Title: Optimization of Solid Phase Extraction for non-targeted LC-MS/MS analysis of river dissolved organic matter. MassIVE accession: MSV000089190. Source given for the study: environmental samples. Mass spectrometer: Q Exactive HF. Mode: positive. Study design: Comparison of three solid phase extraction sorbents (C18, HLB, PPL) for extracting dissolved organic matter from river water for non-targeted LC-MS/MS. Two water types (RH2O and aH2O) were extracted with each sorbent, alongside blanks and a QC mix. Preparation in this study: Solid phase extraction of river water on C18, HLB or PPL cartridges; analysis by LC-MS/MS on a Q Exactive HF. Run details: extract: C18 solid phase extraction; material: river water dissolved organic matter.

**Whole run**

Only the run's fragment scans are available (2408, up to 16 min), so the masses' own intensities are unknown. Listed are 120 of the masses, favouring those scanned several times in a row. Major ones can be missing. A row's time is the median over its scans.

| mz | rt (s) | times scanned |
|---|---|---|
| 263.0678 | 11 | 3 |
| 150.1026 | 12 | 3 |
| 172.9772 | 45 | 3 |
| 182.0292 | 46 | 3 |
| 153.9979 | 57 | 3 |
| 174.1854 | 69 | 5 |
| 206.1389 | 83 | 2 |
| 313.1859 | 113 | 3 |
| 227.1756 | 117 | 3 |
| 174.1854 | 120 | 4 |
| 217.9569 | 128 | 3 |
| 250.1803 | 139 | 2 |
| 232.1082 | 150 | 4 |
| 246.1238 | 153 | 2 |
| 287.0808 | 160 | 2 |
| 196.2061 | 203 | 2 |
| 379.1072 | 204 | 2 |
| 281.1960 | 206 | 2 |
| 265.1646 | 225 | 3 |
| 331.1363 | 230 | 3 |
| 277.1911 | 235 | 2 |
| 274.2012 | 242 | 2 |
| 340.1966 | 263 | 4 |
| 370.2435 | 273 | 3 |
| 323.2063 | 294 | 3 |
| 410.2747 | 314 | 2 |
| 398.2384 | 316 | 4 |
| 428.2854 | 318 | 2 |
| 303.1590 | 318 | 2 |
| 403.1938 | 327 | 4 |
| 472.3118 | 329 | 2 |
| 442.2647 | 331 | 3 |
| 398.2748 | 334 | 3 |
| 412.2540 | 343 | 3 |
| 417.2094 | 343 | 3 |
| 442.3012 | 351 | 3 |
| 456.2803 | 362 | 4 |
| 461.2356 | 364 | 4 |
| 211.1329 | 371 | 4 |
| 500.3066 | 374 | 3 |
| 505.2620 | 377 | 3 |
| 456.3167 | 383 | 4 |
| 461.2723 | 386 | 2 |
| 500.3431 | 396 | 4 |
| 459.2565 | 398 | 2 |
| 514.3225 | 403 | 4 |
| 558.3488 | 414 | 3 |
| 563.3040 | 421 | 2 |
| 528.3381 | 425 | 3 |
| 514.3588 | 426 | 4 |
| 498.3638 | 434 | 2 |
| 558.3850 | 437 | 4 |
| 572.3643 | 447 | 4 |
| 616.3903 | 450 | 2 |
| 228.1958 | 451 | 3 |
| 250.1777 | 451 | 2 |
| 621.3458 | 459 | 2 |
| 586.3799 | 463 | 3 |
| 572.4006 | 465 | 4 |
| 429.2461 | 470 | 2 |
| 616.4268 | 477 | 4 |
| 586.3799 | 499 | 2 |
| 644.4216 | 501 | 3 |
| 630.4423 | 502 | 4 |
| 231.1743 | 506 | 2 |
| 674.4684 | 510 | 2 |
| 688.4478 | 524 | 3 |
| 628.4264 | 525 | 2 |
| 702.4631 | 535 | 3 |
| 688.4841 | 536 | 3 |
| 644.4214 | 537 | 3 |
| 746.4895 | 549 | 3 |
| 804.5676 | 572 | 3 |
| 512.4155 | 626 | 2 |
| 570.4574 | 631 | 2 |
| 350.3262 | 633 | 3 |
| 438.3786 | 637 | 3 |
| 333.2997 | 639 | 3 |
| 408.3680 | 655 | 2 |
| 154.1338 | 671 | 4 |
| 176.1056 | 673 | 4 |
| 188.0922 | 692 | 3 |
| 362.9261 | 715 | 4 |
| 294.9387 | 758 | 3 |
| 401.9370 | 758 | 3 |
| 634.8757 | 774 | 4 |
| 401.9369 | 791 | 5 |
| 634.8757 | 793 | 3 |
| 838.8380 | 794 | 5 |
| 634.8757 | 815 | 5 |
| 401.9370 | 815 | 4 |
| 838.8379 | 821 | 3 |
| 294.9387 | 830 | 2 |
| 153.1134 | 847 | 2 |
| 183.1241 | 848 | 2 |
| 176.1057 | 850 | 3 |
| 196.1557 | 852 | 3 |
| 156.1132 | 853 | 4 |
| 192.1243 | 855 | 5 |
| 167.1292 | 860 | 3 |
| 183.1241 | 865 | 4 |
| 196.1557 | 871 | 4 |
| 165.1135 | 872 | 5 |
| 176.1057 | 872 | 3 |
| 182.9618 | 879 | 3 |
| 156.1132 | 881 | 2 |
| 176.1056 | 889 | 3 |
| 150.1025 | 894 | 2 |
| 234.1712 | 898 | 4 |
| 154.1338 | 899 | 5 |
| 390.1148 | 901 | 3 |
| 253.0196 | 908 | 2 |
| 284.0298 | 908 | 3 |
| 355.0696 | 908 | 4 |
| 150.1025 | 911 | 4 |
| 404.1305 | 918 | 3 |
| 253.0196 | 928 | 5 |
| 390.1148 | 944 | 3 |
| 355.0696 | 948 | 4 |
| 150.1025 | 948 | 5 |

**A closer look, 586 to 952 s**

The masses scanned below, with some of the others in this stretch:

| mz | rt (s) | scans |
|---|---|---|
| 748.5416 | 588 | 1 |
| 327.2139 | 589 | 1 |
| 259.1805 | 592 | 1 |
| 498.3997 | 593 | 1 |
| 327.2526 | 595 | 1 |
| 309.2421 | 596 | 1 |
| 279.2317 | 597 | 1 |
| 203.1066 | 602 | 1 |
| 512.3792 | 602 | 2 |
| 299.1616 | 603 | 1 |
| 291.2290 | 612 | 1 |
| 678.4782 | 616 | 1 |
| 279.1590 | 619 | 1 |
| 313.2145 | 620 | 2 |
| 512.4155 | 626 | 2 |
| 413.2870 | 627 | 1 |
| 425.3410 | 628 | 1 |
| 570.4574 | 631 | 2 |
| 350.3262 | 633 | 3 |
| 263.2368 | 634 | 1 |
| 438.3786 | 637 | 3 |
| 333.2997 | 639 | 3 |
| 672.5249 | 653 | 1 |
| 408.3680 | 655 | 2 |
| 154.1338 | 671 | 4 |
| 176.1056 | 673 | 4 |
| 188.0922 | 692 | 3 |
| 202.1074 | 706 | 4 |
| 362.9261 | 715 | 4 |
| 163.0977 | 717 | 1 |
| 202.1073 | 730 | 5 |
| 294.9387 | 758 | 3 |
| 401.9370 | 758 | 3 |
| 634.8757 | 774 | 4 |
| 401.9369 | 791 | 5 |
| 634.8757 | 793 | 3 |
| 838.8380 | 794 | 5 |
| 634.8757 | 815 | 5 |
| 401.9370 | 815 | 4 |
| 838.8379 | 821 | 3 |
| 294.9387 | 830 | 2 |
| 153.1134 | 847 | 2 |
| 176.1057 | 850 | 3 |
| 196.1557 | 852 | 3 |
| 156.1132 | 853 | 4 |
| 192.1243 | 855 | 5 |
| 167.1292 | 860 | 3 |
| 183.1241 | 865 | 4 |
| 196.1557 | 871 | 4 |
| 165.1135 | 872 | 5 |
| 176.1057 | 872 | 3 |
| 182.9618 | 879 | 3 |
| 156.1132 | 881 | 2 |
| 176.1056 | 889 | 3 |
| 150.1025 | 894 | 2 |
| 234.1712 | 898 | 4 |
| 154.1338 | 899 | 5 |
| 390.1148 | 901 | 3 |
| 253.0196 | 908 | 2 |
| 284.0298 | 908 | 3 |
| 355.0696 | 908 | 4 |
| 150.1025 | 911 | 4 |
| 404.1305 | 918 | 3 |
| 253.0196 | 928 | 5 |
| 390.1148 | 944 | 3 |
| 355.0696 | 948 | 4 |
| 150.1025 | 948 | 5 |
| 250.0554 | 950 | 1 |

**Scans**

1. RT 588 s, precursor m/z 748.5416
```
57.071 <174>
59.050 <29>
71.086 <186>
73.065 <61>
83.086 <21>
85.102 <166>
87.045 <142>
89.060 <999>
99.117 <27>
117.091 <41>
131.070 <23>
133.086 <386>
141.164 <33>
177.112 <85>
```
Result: [M+NH4]+ of C36H74O14; a weak lead is CCCCCCCCCCOCCOCCOCCOCCOCCOCCOCCOCCOCCOCCOCCOCCOCCO or something close to it. Estimated probability 0.61. Class: Organooxygen compounds.
Peak assignments: 57.071 C4H9+; 71.086 C5H11+; 73.065 C4H9O+; 85.102 C6H13+; 87.045 C4H7O2+; 89.060 C4H9O2+; 117.091 C6H13O2+; 133.086 C6H13O3+; 177.112 C8H17O4+

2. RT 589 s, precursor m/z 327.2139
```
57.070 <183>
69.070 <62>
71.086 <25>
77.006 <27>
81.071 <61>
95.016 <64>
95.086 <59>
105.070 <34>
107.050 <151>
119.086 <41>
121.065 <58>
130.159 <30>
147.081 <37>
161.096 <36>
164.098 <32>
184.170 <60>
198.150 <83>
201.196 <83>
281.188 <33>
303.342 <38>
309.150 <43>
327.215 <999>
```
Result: C16H32NaO5+; most likely C16H32O5 as [M+Na]+. No structure assigned. Another ion of the same compound would help confirm this. Estimated probability 0.92.
Peak assignments: 57.070 C4H9+; 69.070 C5H9+; 71.086 C5H11+; 81.071 C6H9+; 95.086 C7H11+; 105.070 C8H9+; 107.050 C7H7O+; 119.086 C9H11+; 121.065 C8H9O+; 147.081 C10H11O+; 161.096 C11H13O+; 327.215 C16H32NaO5+ precursor

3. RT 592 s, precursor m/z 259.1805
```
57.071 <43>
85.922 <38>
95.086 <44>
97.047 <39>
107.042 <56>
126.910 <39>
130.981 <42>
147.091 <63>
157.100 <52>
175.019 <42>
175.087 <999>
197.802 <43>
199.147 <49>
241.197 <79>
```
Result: Formula candidates: C16H23N2O+, score 0.65. Top candidate: [M+H]+ of C16H22N2O. Assuming C16H23N2O+: assigned ions: 175.087 C10H11N2O+, 147.091 C9H11N2+, 95.086 C7H11+, 57.071 C4H9+. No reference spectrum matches.

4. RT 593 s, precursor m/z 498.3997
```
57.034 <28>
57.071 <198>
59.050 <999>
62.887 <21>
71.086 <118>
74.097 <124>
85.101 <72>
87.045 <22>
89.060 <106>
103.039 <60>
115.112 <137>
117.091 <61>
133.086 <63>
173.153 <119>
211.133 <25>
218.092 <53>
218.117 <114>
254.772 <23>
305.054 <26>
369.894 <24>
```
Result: C25H56NO8+; most likely C25H52O8 as [M+NH4]+. No structure assigned. Estimated probability 0.95. Class: Organooxygen compounds.
Ranked candidates for C25H52O8 [M+NH4]+: CCCCOCC(C)OCC(C)OCC(C)OCC(C)OCC(C)OCC(C)OCC(C)O, p=0.36; CCCCOC(C)COC(C)COC(C)COC(C)COC(C)COC(C)COC(C)CO, p=0.07; CCC(C)OCC(C)OCC(C)OCC(C)OCC(C)OCC(C)OCC(C)OCC(C)O, p=0.05; CC(C)COC(C)COC(C)COC(C)COC(C)COC(C)COC(C)COC(C)CO, p=0.04; other, p=0.48
Peak assignments: 57.071 C4H9+; 59.050 C3H7O+; 71.086 C5H11+; 85.101 C6H13+; 89.060 C4H9O2+; 103.039 C4H7O3+; 115.112 C7H15O+; 117.091 C6H13O2+; 133.086 C6H13O3+; 173.153 C10H21O2+

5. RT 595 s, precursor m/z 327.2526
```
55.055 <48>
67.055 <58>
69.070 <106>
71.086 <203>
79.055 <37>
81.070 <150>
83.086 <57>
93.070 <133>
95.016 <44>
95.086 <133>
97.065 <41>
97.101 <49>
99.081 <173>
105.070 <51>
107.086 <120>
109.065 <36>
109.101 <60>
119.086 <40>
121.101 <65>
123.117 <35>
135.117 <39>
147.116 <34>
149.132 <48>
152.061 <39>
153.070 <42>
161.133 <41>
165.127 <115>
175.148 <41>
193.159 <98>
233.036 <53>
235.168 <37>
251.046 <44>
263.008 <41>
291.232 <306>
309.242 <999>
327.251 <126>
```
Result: Level 3: related to FA 18:2;O, with +CH2O (+30.0106 Da). So [M+H]+ of C19H34O4. Treat the relationship as a lead only.
Peak assignments: 55.055 C4H7+; 67.055 C5H7+; 69.070 C5H9+; 71.086 C5H11+; 79.055 C6H7+; 81.070 C6H9+; 83.086 C6H11+; 93.070 C7H9+; 95.086 C7H11+; 97.065 C6H9O+; 97.101 C7H13+; 99.081 C6H11O+; 105.070 C8H9+; 107.086 C8H11+; 109.065 C7H9O+; 109.101 C8H13+; 119.086 C9H11+; 121.101 C9H13+; 123.117 C9H15+; 135.117 C10H15+; 147.116 C11H15+; 149.132 C11H17+; 161.133 C12H17+; 165.127 C11H17O+; 193.159 C13H21O+; 291.232 C19H31O2+ loss of 2 H2O; 309.242 C19H33O3+ loss of H2O; 327.251 C19H35O4+ precursor

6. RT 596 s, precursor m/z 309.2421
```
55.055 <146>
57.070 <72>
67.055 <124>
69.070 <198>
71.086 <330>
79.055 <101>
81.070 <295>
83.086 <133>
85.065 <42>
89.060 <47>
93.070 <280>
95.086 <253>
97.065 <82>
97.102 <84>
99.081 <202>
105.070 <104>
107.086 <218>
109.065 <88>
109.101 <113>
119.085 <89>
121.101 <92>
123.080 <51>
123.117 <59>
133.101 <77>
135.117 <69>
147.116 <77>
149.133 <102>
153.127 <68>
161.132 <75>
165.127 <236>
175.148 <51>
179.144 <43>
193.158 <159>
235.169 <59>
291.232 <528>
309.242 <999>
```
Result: Comes out with scan 5, and together they fit one molecule, C19H34O4, as [M+H]+ there and [M+H-H2O]+ here. So this ion is probably C19H33O3+.
Peak assignments: 55.055 C4H7+; 57.070 C4H9+; 67.055 C5H7+; 69.070 C5H9+; 71.086 C5H11+; 79.055 C6H7+; 81.070 C6H9+; 83.086 C6H11+; 85.065 C5H9O+; 93.070 C7H9+; 95.086 C7H11+; 97.065 C6H9O+; 97.102 C7H13+; 99.081 C6H11O+; 105.070 C8H9+; 107.086 C8H11+; 109.065 C7H9O+; 109.101 C8H13+; 119.085 C9H11+; 121.101 C9H13+; 123.080 C8H11O+; 123.117 C9H15+; 133.101 C10H13+; 135.117 C10H15+; 147.116 C11H15+; 149.133 C11H17+; 153.127 C10H17O+; 161.132 C12H17+; 165.127 C11H17O+; 175.148 C13H19+; 179.144 C12H19O+; 193.158 C13H21O+; 235.169 C15H23O2+ loss of C4H10O; 291.232 C19H31O2+ loss of H2O; 309.242 C19H33O3+ precursor

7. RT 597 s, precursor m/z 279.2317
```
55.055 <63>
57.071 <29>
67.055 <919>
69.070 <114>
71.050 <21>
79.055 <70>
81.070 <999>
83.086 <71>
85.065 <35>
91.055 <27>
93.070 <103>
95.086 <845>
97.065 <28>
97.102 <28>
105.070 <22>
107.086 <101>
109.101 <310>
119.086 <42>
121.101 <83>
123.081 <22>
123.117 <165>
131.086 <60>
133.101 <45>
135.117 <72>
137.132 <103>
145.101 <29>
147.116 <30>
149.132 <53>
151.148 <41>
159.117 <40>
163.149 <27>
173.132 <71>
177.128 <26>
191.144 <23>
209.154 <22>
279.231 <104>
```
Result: The ion is C18H31O2+. Estimated probability 1.00. Class: Fatty Acyls.
Peak assignments: 55.055 C4H7+; 67.055 C5H7+; 69.070 C5H9+; 79.055 C6H7+; 81.070 C6H9+; 83.086 C6H11+; 93.070 C7H9+; 95.086 C7H11+; 107.086 C8H11+; 109.101 C8H13+; 119.086 C9H11+; 121.101 C9H13+; 123.117 C9H15+; 131.086 C10H11+; 133.101 C10H13+; 135.117 C10H15+; 137.132 C10H17+; 149.132 C11H17+; 151.148 C11H19+; 279.231 C18H31O2+ precursor

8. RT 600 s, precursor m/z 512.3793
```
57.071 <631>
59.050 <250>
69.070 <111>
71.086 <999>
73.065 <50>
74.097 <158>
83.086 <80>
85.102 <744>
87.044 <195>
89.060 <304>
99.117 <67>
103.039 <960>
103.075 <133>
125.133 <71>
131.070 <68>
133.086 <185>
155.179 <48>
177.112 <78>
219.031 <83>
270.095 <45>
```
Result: C25H54NO9+; most likely C25H50O9 as [M+NH4]+. No structure assigned. Estimated probability 0.98. Class: Carboxylic acids and derivatives.
Peak assignments: 57.071 C4H9+; 59.050 C3H7O+; 69.070 C5H9+; 71.086 C5H11+; 73.065 C4H9O+; 83.086 C6H11+; 85.102 C6H13+; 87.044 C4H7O2+; 89.060 C4H9O2+; 99.117 C7H15+; 103.039 C4H7O3+; 103.075 C5H11O2+; 125.133 C9H17+; 131.070 C6H11O3+; 133.086 C6H13O3+; 155.179 C11H23+; 177.112 C8H17O4+

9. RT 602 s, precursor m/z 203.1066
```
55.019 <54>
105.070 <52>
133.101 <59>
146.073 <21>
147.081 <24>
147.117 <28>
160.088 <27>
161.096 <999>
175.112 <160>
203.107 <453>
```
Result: Level 3: related to the [M+H-H2O]+ ion of 3-(2-hydroxyphenyl)propanoate, O=C(O)CCc1ccccc1O, with +C4H6 (+54.0470 Da). Ion formula C13H15O2+.
Peak assignments: 55.019 C3H3O+; 133.101 C10H13+ loss of C3H2O2; 147.117 C11H15+ loss of C2O2; 161.096 C11H13O+ loss of C2H2O; 175.112 C12H15O+ loss of CO; 203.107 C13H15O2+ precursor

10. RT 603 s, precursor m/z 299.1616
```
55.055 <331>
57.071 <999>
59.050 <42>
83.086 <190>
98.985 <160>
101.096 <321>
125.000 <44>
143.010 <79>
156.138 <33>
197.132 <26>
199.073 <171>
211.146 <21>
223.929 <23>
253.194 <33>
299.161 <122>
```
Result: The ion is C12H28O6P+. Estimated probability 1.00.
Peak assignments: 55.055 C4H7+; 57.071 C4H9+; 59.050 C3H7O+; 83.086 C6H11+; 98.985 H4O4P+; 101.096 C6H13O+; 125.000 C2H6O4P+; 143.010 C2H8O5P+; 199.073 C6H16O5P+; 299.161 C12H28O6P+ precursor

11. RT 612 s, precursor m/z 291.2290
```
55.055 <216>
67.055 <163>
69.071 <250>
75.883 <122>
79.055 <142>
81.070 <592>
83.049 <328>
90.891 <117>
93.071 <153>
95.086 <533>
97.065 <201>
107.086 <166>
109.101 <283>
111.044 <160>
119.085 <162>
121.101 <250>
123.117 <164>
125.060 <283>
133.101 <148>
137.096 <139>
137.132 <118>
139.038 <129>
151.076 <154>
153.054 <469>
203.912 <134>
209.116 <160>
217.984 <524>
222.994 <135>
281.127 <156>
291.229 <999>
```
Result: By mass alone: 123.117 C9H15+, 109.101 C8H13+, 97.065 C6H9O+, 95.086 C7H11+, 83.049 C5H7O+, 81.070 C6H9+. No confident formula. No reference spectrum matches.

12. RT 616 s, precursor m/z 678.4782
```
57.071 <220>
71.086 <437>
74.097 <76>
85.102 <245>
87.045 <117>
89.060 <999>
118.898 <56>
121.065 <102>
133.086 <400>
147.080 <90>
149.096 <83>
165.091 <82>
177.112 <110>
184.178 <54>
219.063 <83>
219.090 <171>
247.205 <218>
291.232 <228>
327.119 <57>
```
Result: C35H68NO11+; most likely C35H64O11 as [M+NH4]+. No structure assigned. Estimated probability 0.98. Class: Phenol ethers.
Ranked candidates for C35H64O11 [M+NH4]+: CCCCCCCCCc1ccc(OCCOCCOCCOCCOCCOCCOCCOCCOCCOCCO)cc1, p=0.29; CCCCCCC(C)(C)c1ccc(OCCOCCOCCOCCOCCOCCOCCOCCOCCOCCO)cc1, p=0.14; CC(C)C(C)CC(C)(C)c1ccc(OCCOCCOCCOCCOCCOCCOCCOCCOCCOCCO)cc1, p=0.06; CC(C)CCCCCCc1ccc(OCCOCCOCCOCCOCCOCCOCCOCCOCCOCCO)cc1, p=0.03; other, p=0.48
Peak assignments: 57.071 C4H9+; 71.086 C5H11+; 85.102 C6H13+; 87.045 C4H7O2+; 89.060 C4H9O2+; 121.065 C8H9O+; 133.086 C6H13O3+; 147.080 C10H11O+; 149.096 C10H13O+; 165.091 C10H13O2+; 177.112 C8H17O4+; 219.090 C12H13NO3+•; 247.205 C17H27O+; 291.232 C19H31O2+

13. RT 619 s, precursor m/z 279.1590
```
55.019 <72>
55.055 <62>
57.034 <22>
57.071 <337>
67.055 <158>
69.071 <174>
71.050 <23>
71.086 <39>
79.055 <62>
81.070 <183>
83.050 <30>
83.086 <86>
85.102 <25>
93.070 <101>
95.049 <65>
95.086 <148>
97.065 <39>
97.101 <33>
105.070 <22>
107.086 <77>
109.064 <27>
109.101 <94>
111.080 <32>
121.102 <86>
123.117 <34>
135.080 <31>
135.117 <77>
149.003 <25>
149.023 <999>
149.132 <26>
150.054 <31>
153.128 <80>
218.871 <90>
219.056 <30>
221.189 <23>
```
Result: [M+H]+ of C16H22O4; a weak lead is Dibutyl phthalate, CCCCOC(=O)c1ccccc1C(=O)OCCCC or something close to it. Estimated probability 0.64. Class: Benzene and substituted derivatives.
Peak assignments: 55.019 C3H3O+; 55.055 C4H7+; 57.071 C4H9+; 67.055 C5H7+; 69.071 C5H9+; 79.055 C6H7+; 81.070 C6H9+; 83.086 C6H11+; 93.070 C7H9+; 95.049 C6H7O+; 95.086 C7H11+; 107.086 C8H11+; 109.101 C8H13+; 121.102 C9H13+; 135.117 C10H15+; 149.023 C8H5O3+; 153.128 C10H17O+

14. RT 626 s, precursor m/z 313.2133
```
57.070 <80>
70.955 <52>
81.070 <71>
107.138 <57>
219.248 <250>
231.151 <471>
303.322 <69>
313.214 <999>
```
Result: By mass alone: 81.070 C6H9+, 57.070 C4H9+. No confident formula. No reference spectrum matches.

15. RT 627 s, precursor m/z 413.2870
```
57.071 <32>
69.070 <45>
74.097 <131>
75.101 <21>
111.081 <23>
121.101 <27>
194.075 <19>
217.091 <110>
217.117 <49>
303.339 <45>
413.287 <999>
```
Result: By mass alone: 121.101 C9H13+, 111.081 C7H11O+, 69.070 C5H9+. No confident formula. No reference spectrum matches.

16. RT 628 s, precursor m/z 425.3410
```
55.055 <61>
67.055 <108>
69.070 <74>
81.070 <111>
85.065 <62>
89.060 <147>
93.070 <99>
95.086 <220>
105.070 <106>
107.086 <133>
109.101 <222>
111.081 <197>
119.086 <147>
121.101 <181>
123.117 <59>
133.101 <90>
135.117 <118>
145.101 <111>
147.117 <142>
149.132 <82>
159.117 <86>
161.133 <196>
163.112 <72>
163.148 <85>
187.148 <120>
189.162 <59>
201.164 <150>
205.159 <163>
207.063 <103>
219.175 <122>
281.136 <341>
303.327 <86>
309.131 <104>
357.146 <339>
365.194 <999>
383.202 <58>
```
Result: Ion formula probably C29H45O2+. Estimated probability 0.81.
Peak assignments: 55.055 C4H7+; 67.055 C5H7+; 69.070 C5H9+; 81.070 C6H9+; 85.065 C5H9O+; 93.070 C7H9+; 95.086 C7H11+; 105.070 C8H9+; 107.086 C8H11+; 109.101 C8H13+; 111.081 C7H11O+; 119.086 C9H11+; 121.101 C9H13+; 123.117 C9H15+; 133.101 C10H13+; 135.117 C10H15+; 145.101 C11H13+; 147.117 C11H15+; 149.132 C11H17+; 159.117 C12H15+; 161.133 C12H17+; 163.112 C11H15O+; 163.148 C12H19+; 187.148 C14H19+; 201.164 C15H21+; 205.159 C14H21O+; 219.175 C15H23O+

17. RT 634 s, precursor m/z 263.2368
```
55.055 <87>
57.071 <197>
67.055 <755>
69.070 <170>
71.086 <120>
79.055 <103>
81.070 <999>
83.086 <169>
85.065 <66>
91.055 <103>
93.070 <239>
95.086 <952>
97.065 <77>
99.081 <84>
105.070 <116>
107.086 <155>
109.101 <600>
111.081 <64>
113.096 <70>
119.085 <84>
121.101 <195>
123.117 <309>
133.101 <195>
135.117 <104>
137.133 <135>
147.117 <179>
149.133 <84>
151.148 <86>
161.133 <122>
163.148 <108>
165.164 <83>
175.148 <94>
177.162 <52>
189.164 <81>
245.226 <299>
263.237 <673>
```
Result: The ion is C18H31O+. Estimated probability 1.00. Class: Fatty Acyls.
Peak assignments: 55.055 C4H7+; 57.071 C4H9+; 67.055 C5H7+; 69.070 C5H9+; 71.086 C5H11+; 79.055 C6H7+; 81.070 C6H9+; 83.086 C6H11+; 85.065 C5H9O+; 91.055 C7H7+; 93.070 C7H9+; 95.086 C7H11+; 97.065 C6H9O+; 99.081 C6H11O+; 105.070 C8H9+; 107.086 C8H11+; 109.101 C8H13+; 111.081 C7H11O+; 113.096 C7H13O+; 119.085 C9H11+; 121.101 C9H13+; 123.117 C9H15+; 133.101 C10H13+; 135.117 C10H15+; 137.133 C10H17+; 147.117 C11H15+; 149.133 C11H17+; 151.148 C11H19+; 161.133 C12H17+; 163.148 C12H19+; 165.164 C12H21+ loss of C6H10O; 175.148 C13H19+ loss of C5H12O; 189.164 C14H21+ loss of C4H10O; 263.237 C18H31O+ precursor

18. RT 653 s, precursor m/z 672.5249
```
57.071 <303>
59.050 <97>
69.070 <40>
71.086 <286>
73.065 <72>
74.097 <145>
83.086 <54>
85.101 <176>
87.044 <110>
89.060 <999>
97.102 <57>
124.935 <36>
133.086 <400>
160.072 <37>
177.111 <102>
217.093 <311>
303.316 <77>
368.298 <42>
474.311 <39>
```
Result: [M+NH4]+ of C34H70O11; a weak lead is CCCCCCCCCCCCCCOCCOCCOCCOCCOCCOCCOCCOCCOCCOCCO or something close to it. Estimated probability 0.58. Class: Organooxygen compounds.
Peak assignments: 57.071 C4H9+; 59.050 C3H7O+; 71.086 C5H11+; 73.065 C4H9O+; 83.086 C6H11+; 85.101 C6H13+; 87.044 C4H7O2+; 89.060 C4H9O2+; 97.102 C7H13+; 133.086 C6H13O3+; 177.111 C8H17O4+

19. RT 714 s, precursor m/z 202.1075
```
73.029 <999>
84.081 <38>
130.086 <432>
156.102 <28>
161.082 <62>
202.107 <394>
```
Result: The ion is C9H16NO4+. Estimated probability 0.99.
Peak assignments: 73.029 C3H5O2+; 130.086 C6H12NO2+ loss of C3H4O2; 202.107 C9H16NO4+ precursor

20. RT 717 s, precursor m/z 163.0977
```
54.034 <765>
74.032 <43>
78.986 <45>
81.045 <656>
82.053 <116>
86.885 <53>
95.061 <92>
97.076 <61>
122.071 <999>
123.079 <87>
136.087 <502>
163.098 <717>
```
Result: The ion is C8H11N4+. Estimated probability 1.00.
Peak assignments: 54.034 C3H4N+; 81.045 C4H5N2+ loss of C4H6N2; 95.061 C5H7N2+ loss of C3H4N2; 97.076 C5H9N2+ loss of C3H2N2; 122.071 C6H8N3+ loss of C2H3N; 136.087 C7H10N3+ loss of HCN; 163.098 C8H11N4+ precursor

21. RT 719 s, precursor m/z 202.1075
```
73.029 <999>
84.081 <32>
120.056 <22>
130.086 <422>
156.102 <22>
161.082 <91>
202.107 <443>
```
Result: The ion is C9H16NO4+. Estimated probability 0.99. Class: Carboxylic acids and derivatives.
Peak assignments: 73.029 C3H5O2+; 130.086 C6H12NO2+ loss of C3H4O2; 202.107 C9H16NO4+ precursor

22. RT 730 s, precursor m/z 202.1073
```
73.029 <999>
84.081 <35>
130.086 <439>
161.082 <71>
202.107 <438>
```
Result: The ion is C9H16NO4+. Estimated probability 0.99.
Peak assignments: 73.029 C3H5O2+; 130.086 C6H12NO2+ loss of C3H4O2; 202.107 C9H16NO4+ precursor

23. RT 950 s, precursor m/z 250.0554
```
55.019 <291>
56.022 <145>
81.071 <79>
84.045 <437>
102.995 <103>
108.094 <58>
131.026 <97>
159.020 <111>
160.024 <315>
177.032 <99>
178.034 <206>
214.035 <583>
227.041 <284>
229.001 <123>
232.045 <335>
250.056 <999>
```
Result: Ion formula probably C9H14O6P+. What was isolated is the M+1 isotope of that ion.

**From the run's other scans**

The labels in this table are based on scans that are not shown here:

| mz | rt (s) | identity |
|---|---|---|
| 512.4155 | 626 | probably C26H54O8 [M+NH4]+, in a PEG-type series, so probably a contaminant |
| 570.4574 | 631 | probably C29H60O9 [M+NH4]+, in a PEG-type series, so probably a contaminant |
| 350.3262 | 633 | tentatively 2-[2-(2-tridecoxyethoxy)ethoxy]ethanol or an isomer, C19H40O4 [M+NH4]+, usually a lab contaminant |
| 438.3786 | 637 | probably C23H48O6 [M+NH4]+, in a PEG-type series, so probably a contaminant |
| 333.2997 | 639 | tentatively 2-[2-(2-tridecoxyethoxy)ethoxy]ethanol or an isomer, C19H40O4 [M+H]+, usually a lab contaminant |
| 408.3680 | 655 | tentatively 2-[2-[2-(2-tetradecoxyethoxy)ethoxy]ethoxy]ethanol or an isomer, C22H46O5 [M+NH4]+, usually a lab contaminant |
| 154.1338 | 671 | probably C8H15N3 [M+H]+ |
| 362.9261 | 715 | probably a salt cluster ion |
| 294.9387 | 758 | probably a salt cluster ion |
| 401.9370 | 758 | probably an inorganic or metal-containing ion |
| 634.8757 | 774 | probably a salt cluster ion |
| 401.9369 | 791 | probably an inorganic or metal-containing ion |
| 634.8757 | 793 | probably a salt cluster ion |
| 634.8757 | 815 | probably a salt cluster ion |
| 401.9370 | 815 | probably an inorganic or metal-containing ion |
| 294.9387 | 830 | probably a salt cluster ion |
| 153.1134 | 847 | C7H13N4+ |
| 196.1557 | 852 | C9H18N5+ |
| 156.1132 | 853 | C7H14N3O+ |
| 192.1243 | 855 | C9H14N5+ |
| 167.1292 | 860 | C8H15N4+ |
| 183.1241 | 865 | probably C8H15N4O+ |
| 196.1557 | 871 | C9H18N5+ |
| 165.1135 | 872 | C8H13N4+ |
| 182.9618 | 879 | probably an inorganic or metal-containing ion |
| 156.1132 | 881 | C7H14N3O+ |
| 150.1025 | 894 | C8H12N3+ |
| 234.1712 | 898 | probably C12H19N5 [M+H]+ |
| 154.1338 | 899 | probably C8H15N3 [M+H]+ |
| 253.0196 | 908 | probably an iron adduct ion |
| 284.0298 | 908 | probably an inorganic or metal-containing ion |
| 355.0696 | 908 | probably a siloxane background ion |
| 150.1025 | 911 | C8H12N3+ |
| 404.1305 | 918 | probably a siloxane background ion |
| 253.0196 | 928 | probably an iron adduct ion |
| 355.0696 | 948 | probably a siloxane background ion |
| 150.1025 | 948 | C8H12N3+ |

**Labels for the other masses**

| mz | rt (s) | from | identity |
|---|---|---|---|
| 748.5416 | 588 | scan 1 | tentatively CCCCCCCCCCOCCOCCOCCOCCOCCOCCOCCOCCOCCOCCOCCOCCOCCO or an isomer, C36H74O14 [M+NH4]+, usually a lab contaminant |
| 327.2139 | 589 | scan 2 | probably C16H32O5 [M+Na]+ |
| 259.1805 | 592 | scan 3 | unknown |
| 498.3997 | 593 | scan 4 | probably C25H52O8 [M+NH4]+ |
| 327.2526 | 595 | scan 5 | probably C19H34O4 [M+H]+ |
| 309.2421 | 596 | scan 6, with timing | probably [M+H-H2O]+ of the molecule that gives 327.2526 (C19H34O4) |
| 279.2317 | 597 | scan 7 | C18H31O2+ |
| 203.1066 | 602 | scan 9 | C13H15O2+ |
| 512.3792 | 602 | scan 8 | probably C25H50O9 [M+NH4]+ |
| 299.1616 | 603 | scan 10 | C12H28O6P+ |
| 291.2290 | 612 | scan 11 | unknown |
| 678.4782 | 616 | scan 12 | probably C35H64O11 [M+NH4]+, in a PEG-type series, so probably a contaminant |
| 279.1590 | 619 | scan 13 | tentatively Dibutyl phthalate or an isomer, C16H22O4 [M+H]+, usually a lab contaminant |
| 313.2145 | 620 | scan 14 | unknown |
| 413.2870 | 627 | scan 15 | unknown |
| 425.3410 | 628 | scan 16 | tentatively C29H45O2+ |
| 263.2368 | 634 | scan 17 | C18H31O+ |
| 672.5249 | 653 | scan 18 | tentatively CCCCCCCCCCCCCCOCCOCCOCCOCCOCCOCCOCCOCCOCCOCCO or an isomer, C34H70O11 [M+NH4]+, usually a lab contaminant |
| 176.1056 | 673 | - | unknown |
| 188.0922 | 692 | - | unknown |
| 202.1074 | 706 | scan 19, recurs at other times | C9H16NO4+ (perhaps background, or a peak's tail) |
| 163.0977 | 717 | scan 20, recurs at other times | C8H11N4+ (perhaps background, or a peak's tail) |
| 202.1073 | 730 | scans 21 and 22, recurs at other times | C9H16NO4+ (perhaps background, or a peak's tail) |
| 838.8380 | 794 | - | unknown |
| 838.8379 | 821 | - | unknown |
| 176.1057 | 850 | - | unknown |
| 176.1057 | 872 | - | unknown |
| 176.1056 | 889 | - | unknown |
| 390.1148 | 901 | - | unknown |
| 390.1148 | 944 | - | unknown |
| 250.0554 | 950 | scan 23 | perhaps an isotope peak of C9H14O6P+ |

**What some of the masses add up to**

- At 595 s, 2 masses probably come from one molecule, C19H34O4: 327.2526 [M+H]+ and 309.2421 [M+H-H2O]+.